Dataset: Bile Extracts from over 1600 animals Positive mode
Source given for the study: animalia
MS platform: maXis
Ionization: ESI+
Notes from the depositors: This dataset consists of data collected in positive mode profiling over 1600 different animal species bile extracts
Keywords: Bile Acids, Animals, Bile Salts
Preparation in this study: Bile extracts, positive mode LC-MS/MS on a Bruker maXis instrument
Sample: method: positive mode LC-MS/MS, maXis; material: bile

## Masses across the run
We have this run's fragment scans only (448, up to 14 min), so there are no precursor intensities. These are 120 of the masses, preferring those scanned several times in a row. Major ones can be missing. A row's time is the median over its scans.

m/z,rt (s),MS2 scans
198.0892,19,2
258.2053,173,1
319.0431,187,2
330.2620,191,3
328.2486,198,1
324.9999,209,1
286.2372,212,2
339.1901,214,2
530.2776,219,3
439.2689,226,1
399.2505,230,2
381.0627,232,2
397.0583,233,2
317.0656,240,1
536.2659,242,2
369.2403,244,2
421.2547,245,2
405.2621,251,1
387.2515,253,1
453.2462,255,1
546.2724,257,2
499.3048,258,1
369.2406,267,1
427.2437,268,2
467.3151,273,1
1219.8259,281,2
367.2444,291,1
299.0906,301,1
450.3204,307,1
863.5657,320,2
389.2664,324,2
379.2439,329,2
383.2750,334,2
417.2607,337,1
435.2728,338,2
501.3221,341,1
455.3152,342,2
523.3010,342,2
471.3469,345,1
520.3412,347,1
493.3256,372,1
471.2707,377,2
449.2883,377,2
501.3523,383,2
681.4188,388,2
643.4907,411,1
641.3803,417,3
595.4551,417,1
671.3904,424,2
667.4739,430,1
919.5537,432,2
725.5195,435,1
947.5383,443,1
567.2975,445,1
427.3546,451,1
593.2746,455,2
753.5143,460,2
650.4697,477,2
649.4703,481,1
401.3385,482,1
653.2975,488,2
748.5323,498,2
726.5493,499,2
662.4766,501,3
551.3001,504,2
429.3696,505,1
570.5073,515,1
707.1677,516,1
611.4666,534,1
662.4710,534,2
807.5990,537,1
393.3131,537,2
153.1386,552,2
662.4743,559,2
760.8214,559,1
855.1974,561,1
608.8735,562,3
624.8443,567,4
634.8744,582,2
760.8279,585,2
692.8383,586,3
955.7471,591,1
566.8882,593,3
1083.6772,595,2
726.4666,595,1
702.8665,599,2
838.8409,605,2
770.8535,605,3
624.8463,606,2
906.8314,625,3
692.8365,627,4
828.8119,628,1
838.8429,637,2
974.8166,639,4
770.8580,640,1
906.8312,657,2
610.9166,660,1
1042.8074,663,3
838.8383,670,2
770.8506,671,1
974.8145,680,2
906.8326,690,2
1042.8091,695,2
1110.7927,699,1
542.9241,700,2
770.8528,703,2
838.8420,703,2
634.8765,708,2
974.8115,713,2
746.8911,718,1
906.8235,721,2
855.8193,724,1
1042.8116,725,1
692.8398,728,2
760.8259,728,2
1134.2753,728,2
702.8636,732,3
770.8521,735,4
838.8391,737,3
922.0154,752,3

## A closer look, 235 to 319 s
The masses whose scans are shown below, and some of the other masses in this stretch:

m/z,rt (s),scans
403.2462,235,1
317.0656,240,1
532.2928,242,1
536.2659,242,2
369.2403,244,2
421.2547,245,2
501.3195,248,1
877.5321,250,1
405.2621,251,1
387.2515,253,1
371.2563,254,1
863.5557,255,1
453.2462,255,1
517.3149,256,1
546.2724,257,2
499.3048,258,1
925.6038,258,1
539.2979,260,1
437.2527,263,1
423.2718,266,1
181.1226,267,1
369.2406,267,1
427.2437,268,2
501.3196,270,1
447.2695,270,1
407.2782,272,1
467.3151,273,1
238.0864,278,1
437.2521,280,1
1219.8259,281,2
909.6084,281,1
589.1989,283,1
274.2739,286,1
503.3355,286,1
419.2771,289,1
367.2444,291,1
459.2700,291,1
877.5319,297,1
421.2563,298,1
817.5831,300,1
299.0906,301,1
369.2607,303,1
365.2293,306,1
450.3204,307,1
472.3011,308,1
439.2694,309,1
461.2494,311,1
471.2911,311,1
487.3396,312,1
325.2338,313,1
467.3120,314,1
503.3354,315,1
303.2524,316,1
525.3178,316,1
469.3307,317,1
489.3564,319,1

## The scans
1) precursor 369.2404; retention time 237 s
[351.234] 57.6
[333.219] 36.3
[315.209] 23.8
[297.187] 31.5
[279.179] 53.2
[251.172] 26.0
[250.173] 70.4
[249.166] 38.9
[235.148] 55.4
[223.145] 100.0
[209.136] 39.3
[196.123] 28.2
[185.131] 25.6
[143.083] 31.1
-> Tentative composition C24H33O3+.
Annotated peaks:
  185.131 C14H17+
  235.148 C18H19+
  297.187 C20H25O2+
  315.209 C24H27+
  333.219 C24H29O+
  351.234 C24H31O2+

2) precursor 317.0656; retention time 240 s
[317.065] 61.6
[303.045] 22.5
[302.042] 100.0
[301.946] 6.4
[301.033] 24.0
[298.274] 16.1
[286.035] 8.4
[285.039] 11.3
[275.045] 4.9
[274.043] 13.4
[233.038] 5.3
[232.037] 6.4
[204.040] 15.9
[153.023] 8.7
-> Ion formula C16H13O7+; adduct and structure open.
Annotated peaks:
  285.039 C15H9O6+
  301.033 C15H9O7+
  317.065 C16H13O7+ precursor

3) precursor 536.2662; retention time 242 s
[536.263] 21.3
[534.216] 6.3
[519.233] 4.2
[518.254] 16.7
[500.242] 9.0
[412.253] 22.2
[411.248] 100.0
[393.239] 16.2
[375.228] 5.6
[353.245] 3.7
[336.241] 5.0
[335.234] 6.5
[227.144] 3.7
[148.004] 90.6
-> Tentatively CC(CCC(=O)NCCS(=O)(=O)O)C1CCC2C3C(O)CC4CC(O)CCC4(C)C3CC(=O)C12C or a related isomer (C26H43NO7S, [M+Na]+).
Annotated peaks:
  411.248 C24H36NaO4+
  518.254 C26H41NNaO6S+
  519.233 C26H40NaO7S+
  536.263 C26H43NNaO7S+ precursor

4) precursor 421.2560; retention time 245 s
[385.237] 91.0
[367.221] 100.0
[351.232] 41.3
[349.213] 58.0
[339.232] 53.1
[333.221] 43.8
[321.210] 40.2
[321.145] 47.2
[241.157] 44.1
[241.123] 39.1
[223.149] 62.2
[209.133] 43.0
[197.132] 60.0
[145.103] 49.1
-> C24H37O6+; most likely C24H36O6 as [M+H]+. No structure assigned.
Annotated peaks:
  197.132 C15H17+
  209.133 C16H17+
  223.149 C17H19+
  241.157 C17H21O+
  339.232 C23H31O2+
  349.213 C24H29O2+
  385.237 C24H33O4+

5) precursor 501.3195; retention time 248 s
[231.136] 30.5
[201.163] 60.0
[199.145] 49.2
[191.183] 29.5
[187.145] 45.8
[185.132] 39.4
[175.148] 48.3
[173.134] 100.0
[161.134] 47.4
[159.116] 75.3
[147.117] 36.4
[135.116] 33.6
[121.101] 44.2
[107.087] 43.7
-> Ion formula C30H45O6+; adduct and structure open.
Annotated peaks:
  107.087 C8H11+
  121.101 C9H13+
  135.116 C10H15+
  147.117 C11H15+
  159.116 C12H15+
  161.134 C12H17+
  173.134 C13H17+
  175.148 C13H19+
  185.132 C14H17+
  201.163 C15H21+
  231.136 C15H19O2+

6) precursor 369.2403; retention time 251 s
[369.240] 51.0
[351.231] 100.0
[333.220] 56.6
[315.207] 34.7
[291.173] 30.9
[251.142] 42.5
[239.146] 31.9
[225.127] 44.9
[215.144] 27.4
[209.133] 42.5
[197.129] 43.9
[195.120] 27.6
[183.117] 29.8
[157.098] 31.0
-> Ion formula C24H33O3+; adduct and structure open.

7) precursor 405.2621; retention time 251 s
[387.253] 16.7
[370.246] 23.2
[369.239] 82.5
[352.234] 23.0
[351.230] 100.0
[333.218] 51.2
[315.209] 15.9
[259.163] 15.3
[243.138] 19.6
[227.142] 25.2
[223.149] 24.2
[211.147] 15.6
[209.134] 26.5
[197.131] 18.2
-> C24H37O5+; most likely C24H36O5 as [M+H]+. No structure assigned.
Annotated peaks:
  197.131 C15H17+
  209.134 C16H17+
  211.147 C16H19+
  227.142 C16H19O+
  243.138 C16H19O2+
  315.209 C24H27+
  333.218 C24H29O+
  351.230 C24H31O2+
  369.239 C24H33O3+
  387.253 C24H35O4+
Chance of each structure for C24H36O5 [M+H]+:
  12alpha-hydroxy-3,7-diketocholanic acid, CC(CCC(=O)O)C1CCC2C3C(=O)CC4CC(=O)CCC4(C)C3CC(O)C12C (15%)
  3alpha,12alpha-Dihydroxy-6-oxo-5beta-chol-7-en-24-oic Acid, CC(CCC(=O)O)C1CCC2C3=CC(=O)C4CC(O)CCC4(C)C3CC(O)C21C (9%)
  6,7-diketolithocholic acid, CC(CCC(=O)O)C1CCC2C3C(=O)C(=O)C4CC(O)CCC4(C)C3CCC12C (4%)
  3alpha-Hydroxy-1,7-dioxo-5beta-cholan-24-oic Acid, CC(CCC(=O)O)C1CCC2C3C(=O)CC4CC(O)CC(=O)C4(C)C3CCC12C (4%)
  2beta,3beta-Dihydroxy-6-oxo-5alpha-chol-7-en-24-oic acid, CC(CCC(=O)O)C1CCC2C3=CC(=O)C4CC(O)C(O)CC4(C)C3CCC21C (3%)
  something else (65%)

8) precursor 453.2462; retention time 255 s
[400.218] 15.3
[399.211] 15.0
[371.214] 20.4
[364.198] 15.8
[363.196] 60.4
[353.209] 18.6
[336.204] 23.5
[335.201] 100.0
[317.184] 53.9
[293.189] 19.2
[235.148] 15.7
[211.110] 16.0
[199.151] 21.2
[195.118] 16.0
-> Tentative composition C24H37O8+.

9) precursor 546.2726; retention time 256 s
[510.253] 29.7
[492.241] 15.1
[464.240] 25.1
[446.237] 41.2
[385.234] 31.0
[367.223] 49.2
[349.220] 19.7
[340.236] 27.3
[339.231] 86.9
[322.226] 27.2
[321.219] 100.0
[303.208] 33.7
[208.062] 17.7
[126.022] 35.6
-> Tentatively CC(CCC(=O)NCC(=O)O)C1CCC2C3C(O)CC4CC(OS(=O)(=O)O)CCC4(C)C3CC(O)C12C or a related isomer (C26H43NO9S, [M+H]+). This scan alone may not settle the call.
Annotated peaks:
  126.022 C2H8NO3S+
  208.062 C7H14NO4S+
  303.208 C23H27+
  321.219 C23H29O+
  339.231 C23H31O2+
  367.223 C24H31O3+
  385.234 C24H33O4+
  492.241 C26H38NO6S+
  510.253 C26H40NO7S+
Chance of each structure for C26H43NO9S [M+H]+:
  CC(CCC(=O)NCC(=O)O)C1CCC2C3C(O)CC4CC(OS(=O)(=O)O)CCC4(C)C3CC(O)C12C (27%)
  CC(CCC(=O)NCC(=O)O)C1CCC2C3C(OS(=O)(=O)O)CC4CC(O)CCC4(C)C3CC(O)C12C (8%)
  something else (65%)

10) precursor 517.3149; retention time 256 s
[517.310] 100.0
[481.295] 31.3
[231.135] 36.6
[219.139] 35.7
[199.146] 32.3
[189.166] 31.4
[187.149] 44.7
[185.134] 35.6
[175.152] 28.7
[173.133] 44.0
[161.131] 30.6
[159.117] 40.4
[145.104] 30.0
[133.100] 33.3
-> Tentative composition C30H45O7+.
Annotated peaks:
  133.100 C10H13+
  159.117 C12H15+
  161.131 C12H17+
  173.133 C13H17+
  185.134 C14H17+
  187.149 C14H19+
  219.139 C14H19O2+
  231.135 C15H19O2+
  481.295 C30H41O5+
  517.310 C30H45O7+ precursor

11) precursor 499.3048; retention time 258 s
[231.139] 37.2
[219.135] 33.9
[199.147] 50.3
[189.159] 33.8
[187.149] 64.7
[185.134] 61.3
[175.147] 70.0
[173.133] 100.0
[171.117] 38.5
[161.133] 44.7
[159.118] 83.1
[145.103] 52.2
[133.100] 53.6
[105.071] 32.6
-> Ion formula C30H43O6+; adduct and structure open.
Annotated peaks:
  105.071 C8H9+
  133.100 C10H13+
  161.133 C12H17+
  171.117 C13H15+
  173.133 C13H17+
  175.147 C13H19+
  185.134 C14H17+
  187.149 C14H19+
  199.147 C15H19+
  231.139 C15H19O2+

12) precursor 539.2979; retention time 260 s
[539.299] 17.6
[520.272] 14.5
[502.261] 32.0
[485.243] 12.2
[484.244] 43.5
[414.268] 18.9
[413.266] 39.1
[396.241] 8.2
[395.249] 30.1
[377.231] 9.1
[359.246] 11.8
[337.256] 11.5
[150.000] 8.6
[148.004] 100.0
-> Tentative composition C30H44NaO7+. This ion alone may not settle the call. Some main peaks are unassigned, so the spectrum may be mixed.

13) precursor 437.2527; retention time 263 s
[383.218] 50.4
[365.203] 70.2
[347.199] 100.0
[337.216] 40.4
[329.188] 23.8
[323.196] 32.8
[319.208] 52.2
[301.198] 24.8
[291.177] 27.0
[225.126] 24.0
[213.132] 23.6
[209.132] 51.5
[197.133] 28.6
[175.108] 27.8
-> Tentative composition C24H37O7+.
Annotated peaks:
  197.133 C15H17+
  209.132 C16H17+
  225.126 C16H17O+
  291.177 C21H23O+
  301.198 C16H29O5+
  319.208 C16H31O6+
  337.216 C23H29O2+
  347.199 C24H27O2+
  383.218 C24H31O4+

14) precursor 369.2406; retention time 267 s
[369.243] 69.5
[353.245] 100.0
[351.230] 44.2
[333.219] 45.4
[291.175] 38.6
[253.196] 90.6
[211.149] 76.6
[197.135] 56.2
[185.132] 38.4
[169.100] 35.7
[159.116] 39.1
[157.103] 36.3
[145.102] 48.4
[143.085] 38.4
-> Ion formula C24H33O3+; adduct and structure open. Class: Steroids and steroid derivatives.
Annotated peaks:
  143.085 C11H11+
  145.102 C11H13+
  159.116 C12H15+
  169.100 C13H13+
  185.132 C14H17+
  211.149 C16H19+
  253.196 C19H25+
  291.175 C21H23O+
  333.219 C24H29O+
  351.230 C24H31O2+
  369.243 C24H33O3+ precursor

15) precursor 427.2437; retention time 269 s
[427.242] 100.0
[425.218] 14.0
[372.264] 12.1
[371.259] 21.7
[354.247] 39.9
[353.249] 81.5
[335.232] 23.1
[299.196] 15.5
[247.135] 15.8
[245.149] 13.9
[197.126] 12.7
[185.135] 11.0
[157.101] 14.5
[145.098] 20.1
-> Tentative composition C24H36NaO5+.
Annotated peaks:
  157.101 C12H13+
  245.149 C14H22NaO2+
  299.196 C18H28NaO2+
  335.232 C22H32NaO+
  353.249 C24H33O2+
  427.242 C24H36NaO5+ precursor

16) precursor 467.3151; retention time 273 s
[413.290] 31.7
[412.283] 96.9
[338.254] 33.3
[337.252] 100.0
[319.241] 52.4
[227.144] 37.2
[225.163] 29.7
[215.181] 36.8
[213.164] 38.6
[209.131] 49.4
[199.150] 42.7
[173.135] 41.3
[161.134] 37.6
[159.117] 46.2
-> Likely glycocholic acid, CC(CCC(=O)NCC(=O)O)C1CCC2C3C(O)CC4CC(O)CCC4(C)C3CC(O)C12C or a close isomer (C26H43NO6, [M+H]+). The selected precursor is its M+1 isotope peak.

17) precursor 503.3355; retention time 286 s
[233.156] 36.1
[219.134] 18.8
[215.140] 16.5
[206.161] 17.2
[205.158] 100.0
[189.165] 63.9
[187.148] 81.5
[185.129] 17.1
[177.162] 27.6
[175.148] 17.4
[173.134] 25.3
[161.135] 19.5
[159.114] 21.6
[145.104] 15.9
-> Ion formula C30H47O6+; adduct and structure open. This ion alone may not settle the call.
Annotated peaks:
  173.134 C13H17+
  175.148 C13H19+
  177.162 C13H21+
  187.148 C14H19+
  189.165 C14H21+
  205.158 C14H21O+

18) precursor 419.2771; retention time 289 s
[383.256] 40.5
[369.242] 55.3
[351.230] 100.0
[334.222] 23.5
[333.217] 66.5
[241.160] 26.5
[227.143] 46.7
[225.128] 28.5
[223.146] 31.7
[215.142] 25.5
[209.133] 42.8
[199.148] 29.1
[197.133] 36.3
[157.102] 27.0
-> C25H39O5+; most likely C25H38O5 as [M+H]+. No structure assigned.
Annotated peaks:
  157.102 C12H13+
  197.133 C15H17+
  199.148 C15H19+
  209.133 C16H17+
  215.142 C15H19O+
  223.146 C17H19+
  225.128 C16H17O+
  227.143 C16H19O+
  241.160 C17H21O+
  351.230 C24H31O2+
  369.242 C24H33O3+
  383.256 C25H35O3+
Chance of each structure for C25H38O5 [M+H]+:
  COC(=O)CCC(C)C1CCC2C3C(=O)CC4CC(=O)CCC4(C)C3CC(O)C12C (in silico) (12%)
  something else (88%)

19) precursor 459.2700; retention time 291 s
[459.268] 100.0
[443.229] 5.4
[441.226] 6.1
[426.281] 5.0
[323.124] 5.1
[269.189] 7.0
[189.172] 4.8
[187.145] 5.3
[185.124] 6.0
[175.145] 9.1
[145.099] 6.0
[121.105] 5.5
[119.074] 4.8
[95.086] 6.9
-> Tentative composition C25H40NaO6+.

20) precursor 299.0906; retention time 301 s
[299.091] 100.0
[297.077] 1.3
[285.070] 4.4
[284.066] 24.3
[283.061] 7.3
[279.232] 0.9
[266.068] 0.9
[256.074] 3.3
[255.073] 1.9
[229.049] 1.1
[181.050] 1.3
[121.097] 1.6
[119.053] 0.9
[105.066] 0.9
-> C17H15O5+; most likely C17H14O5 as [M+H]+. No structure assigned.
Annotated peaks:
  181.050 C9H9O4+
  229.049 C13H9O4+
  283.061 C16H11O5+
  299.091 C17H15O5+ precursor

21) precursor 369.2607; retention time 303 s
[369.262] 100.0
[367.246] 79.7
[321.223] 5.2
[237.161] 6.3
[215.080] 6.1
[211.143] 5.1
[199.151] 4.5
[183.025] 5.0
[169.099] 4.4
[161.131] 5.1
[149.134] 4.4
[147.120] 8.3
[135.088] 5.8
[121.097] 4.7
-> Tentative composition C21H37O5+. This ion alone may not settle the call.

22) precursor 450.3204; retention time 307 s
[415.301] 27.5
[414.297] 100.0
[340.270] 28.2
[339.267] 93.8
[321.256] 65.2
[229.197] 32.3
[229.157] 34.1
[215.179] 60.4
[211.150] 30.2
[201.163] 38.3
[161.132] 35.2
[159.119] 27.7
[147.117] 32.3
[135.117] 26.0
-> Likely Glycoursodeoxycholic acid, CC(CCC(=O)NCC(=O)O)C1CCC2C3C(O)CC4CC(O)CCC4(C)C3CCC12C (C26H43NO5, [M+H]+).
Annotated peaks:
  135.117 C10H15+
  147.117 C11H15+
  161.132 C12H17+
  201.163 C15H21+
  211.150 C16H19+
  215.179 C16H23+
  229.157 C16H21O+
  321.256 C24H33+
  339.267 C24H35O+
  414.297 C26H40NO3+
Chance of each structure for C26H43NO5 [M+H]+:
  Glycoursodeoxycholic acid, CC(CCC(=O)NCC(=O)O)C1CCC2C3C(O)CC4CC(O)CCC4(C)C3CCC12C (81%)
  glycodeoxycholic acid, CC(CCC(=O)NCC(=O)O)C1CCC2C3CCC4CC(O)CCC4(C)C3CC(O)C12C (3%)
  something else (16%)

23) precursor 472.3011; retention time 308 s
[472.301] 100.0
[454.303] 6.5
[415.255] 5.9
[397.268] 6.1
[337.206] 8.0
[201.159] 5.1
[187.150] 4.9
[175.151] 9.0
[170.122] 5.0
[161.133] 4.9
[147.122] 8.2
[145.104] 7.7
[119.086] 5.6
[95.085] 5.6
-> Appears at about the same time as scan 22, and together they fit one molecule, C26H43NO5, as [M+H]+ there and [M+Na]+ here. That would make the ion C26H43NNaO5+.

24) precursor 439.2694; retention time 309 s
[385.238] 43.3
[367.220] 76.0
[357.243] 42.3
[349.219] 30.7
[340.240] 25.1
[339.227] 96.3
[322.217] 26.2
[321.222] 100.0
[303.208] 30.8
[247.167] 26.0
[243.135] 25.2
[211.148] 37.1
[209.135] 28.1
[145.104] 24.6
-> Tentative composition C24H39O7+.

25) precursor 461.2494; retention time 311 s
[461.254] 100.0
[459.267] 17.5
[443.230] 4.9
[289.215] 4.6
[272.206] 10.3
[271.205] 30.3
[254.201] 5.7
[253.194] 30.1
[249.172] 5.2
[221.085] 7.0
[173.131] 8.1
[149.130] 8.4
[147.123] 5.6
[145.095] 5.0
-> By mass alone: 147.123 C5H15N4O+, 145.095 C6H13N2O2+. No formula scored well. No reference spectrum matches.

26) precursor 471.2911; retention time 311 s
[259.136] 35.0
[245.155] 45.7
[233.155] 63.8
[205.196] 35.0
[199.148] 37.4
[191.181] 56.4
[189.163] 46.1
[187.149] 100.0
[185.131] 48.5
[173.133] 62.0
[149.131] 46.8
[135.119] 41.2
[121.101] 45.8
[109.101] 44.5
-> No formula scored well. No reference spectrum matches.

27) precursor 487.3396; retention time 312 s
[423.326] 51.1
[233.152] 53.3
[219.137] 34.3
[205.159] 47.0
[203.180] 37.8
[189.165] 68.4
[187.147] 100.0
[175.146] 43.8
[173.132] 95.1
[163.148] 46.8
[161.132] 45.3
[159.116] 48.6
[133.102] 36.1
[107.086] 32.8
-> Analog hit: Platanic acid | CC(=O)C1CCC2(C(=O)O)CCC3(C)C(CCC4C5(C)CCC(O)C(C)(C)C5CCC43C)C12 | [M+H]+ | delta +27.9949 | +CO. That gives C30H46O5 ([M+H]+). The link is tentative.
Annotated peaks:
  107.086 C8H11+
  133.102 C10H13+
  159.116 C12H15+
  161.132 C12H17+
  163.148 C12H19+
  173.132 C13H17+
  187.147 C14H19+
  189.165 C14H21+
  203.180 C15H23+
  205.159 C14H21O+
  219.137 C14H19O2+
  233.152 C15H21O2+
  423.326 C29H43O2+

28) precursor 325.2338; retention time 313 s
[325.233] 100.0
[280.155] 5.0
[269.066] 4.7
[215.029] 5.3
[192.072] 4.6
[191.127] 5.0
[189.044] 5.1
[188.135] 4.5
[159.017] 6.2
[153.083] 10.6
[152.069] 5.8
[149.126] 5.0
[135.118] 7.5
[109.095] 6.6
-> Tentative composition C19H33O4+. This scan alone may not settle the call.

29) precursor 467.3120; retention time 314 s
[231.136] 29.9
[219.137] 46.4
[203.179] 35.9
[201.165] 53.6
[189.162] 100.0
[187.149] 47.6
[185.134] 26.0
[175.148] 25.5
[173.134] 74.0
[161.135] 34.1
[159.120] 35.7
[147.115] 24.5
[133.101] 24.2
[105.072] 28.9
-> Tentative composition C28H44NaO4+. This ion alone may not settle the call.
Annotated peaks:
  133.101 C10H13+
  175.148 C13H19+
  187.149 C14H19+
  201.165 C15H21+
  203.179 C15H23+

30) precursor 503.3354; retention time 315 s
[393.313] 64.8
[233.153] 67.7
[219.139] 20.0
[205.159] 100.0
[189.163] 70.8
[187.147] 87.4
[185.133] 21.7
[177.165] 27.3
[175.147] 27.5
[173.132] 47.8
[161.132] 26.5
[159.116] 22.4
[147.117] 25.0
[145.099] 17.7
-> Tentative composition C30H47O6+. This scan alone may not settle the call.
Annotated peaks:
  147.117 C11H15+
  159.116 C12H15+
  161.132 C12H17+
  173.132 C13H17+
  175.147 C13H19+
  177.165 C13H21+
  185.133 C14H17+
  187.147 C14H19+
  189.163 C14H21+
  205.159 C14H21O+
  219.139 C14H19O2+
  233.153 C15H21O2+
  393.313 C28H41O+

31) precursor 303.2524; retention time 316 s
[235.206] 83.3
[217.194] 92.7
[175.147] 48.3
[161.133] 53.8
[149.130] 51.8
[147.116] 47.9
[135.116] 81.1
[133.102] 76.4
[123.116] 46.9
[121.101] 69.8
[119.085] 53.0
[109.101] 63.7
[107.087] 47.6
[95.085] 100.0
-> C17H35O4+; most likely C17H34O4 as [M+H]+. No structure assigned. Class: Fatty Acyls.
Annotated peaks:
  95.085 C7H11+
  109.101 C8H13+
  119.085 C9H11+
  121.101 C9H13+
  123.116 C9H15+
  133.102 C10H13+
  135.116 C10H15+
  147.116 C11H15+
  161.133 C12H17+
  217.194 C16H25+
  235.206 C16H27O+
Chance of each structure for C17H34O4 [M+H]+:
  methyl 10,16-dihydroxyhexadecanoate, COC(=O)CCCCCCCCC(O)CCCCCCO (28%)
  methyl 9,16-dihydroxyhexadecanoate, COC(=O)CCCCCCCC(O)CCCCCCCO (14%)
  methyl 7,16-dihydroxyhexadecanoate, COC(=O)CCCCCC(O)CCCCCCCCCO (4%)
  methyl 8,16-dihydroxyhexadecanoate, COC(=O)CCCCCCC(O)CCCCCCCCO (3%)
  something else (51%)

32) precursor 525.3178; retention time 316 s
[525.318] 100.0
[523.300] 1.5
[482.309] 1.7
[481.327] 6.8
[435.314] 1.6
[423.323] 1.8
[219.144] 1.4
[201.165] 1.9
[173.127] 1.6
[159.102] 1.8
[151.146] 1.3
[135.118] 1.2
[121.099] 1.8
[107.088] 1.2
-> Tentative composition C30H46NaO6+.

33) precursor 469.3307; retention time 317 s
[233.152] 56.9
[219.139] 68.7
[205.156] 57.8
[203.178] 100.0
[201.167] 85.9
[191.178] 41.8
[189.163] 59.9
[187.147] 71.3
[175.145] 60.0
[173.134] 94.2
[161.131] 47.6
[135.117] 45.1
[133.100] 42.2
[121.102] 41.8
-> Ion formula C30H45O4+; adduct and structure open.
Annotated peaks:
  121.102 C9H13+
  133.100 C10H13+
  135.117 C10H15+
  161.131 C12H17+
  187.147 C14H19+
  189.163 C14H21+
  191.178 C14H23+
  203.178 C15H23+
  205.156 C14H21O+
  219.139 C14H19O2+
  233.152 C15H21O2+

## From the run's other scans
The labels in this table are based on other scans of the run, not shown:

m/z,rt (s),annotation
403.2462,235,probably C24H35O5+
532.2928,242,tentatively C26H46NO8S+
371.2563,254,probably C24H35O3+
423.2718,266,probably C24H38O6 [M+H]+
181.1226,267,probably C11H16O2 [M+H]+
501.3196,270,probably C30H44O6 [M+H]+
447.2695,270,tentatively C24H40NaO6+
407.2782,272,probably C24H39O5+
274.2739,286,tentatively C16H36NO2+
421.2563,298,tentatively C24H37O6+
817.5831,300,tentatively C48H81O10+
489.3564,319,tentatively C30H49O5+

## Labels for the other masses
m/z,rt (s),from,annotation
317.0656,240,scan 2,C16H13O7+
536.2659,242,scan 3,"tentatively CC(CCC(=O)NCCS(=O)(=O)O)C1CCC2C3C(O)CC4CC(O)CCC4(C)C3CC(=O)C12C or an isomer, C26H43NO7S [M+Na]+"
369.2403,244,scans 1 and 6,tentatively C24H33O3+
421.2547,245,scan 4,probably C24H36O6 [M+H]+
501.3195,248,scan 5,C30H45O6+
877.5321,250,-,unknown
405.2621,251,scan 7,probably C24H36O5 [M+H]+
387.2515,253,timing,probably [M+H-H2O]+ of the molecule that gives 405.2621 (C24H36O5)
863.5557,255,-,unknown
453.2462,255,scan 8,tentatively C24H37O8+
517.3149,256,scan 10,tentatively C30H45O7+
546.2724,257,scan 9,"tentatively CC(CCC(=O)NCC(=O)O)C1CCC2C3C(O)CC4CC(OS(=O)(=O)O)CCC4(C)C3CC(O)C12C or an isomer, C26H43NO9S [M+H]+"
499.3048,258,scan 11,C30H43O6+
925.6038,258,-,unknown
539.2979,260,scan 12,tentatively C30H44NaO7+ (the spectrum may be mixed)
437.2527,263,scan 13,tentatively C24H37O7+
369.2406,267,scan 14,C24H33O3+
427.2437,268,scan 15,tentatively C24H36NaO5+
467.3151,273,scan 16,perhaps an isotope peak of C26H44NO6+
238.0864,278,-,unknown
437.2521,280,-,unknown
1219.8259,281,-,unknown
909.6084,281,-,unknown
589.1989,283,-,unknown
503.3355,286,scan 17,probably C30H47O6+
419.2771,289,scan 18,probably C25H38O5 [M+H]+
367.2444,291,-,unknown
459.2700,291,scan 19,tentatively C25H40NaO6+
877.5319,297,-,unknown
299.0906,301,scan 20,probably C17H14O5 [M+H]+
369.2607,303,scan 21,tentatively C21H37O5+
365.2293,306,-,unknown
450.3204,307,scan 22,"likely Glycoursodeoxycholic acid, C26H43NO5 [M+H]+"
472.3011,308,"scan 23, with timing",probably [M+Na]+ of the molecule that gives 450.3204 (likely Glycoursodeoxycholic acid)
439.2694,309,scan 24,tentatively C24H39O7+
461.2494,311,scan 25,unknown
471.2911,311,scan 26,unknown
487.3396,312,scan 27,probably C30H46O5 [M+H]+
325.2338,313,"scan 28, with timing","tentatively C19H33O4+, though it may just be [M+Na]+ of the molecule that gives 303.2524 (C17H34O4)"
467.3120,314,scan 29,tentatively C28H44NaO4+
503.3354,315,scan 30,tentatively C30H47O6+
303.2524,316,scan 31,probably C17H34O4 [M+H]+
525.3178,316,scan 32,tentatively C30H46NaO6+
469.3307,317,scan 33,C30H45O4+

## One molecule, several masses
- At 251 s, 2 masses probably come from one molecule, C24H36O5: 405.2621 [M+H]+ and 387.2515 [M+H-H2O]+.
- At 307 s, 2 masses probably come from one molecule, likely Glycoursodeoxycholic acid (C26H43NO5): 450.3204 [M+H]+ and 472.3011 [M+Na]+.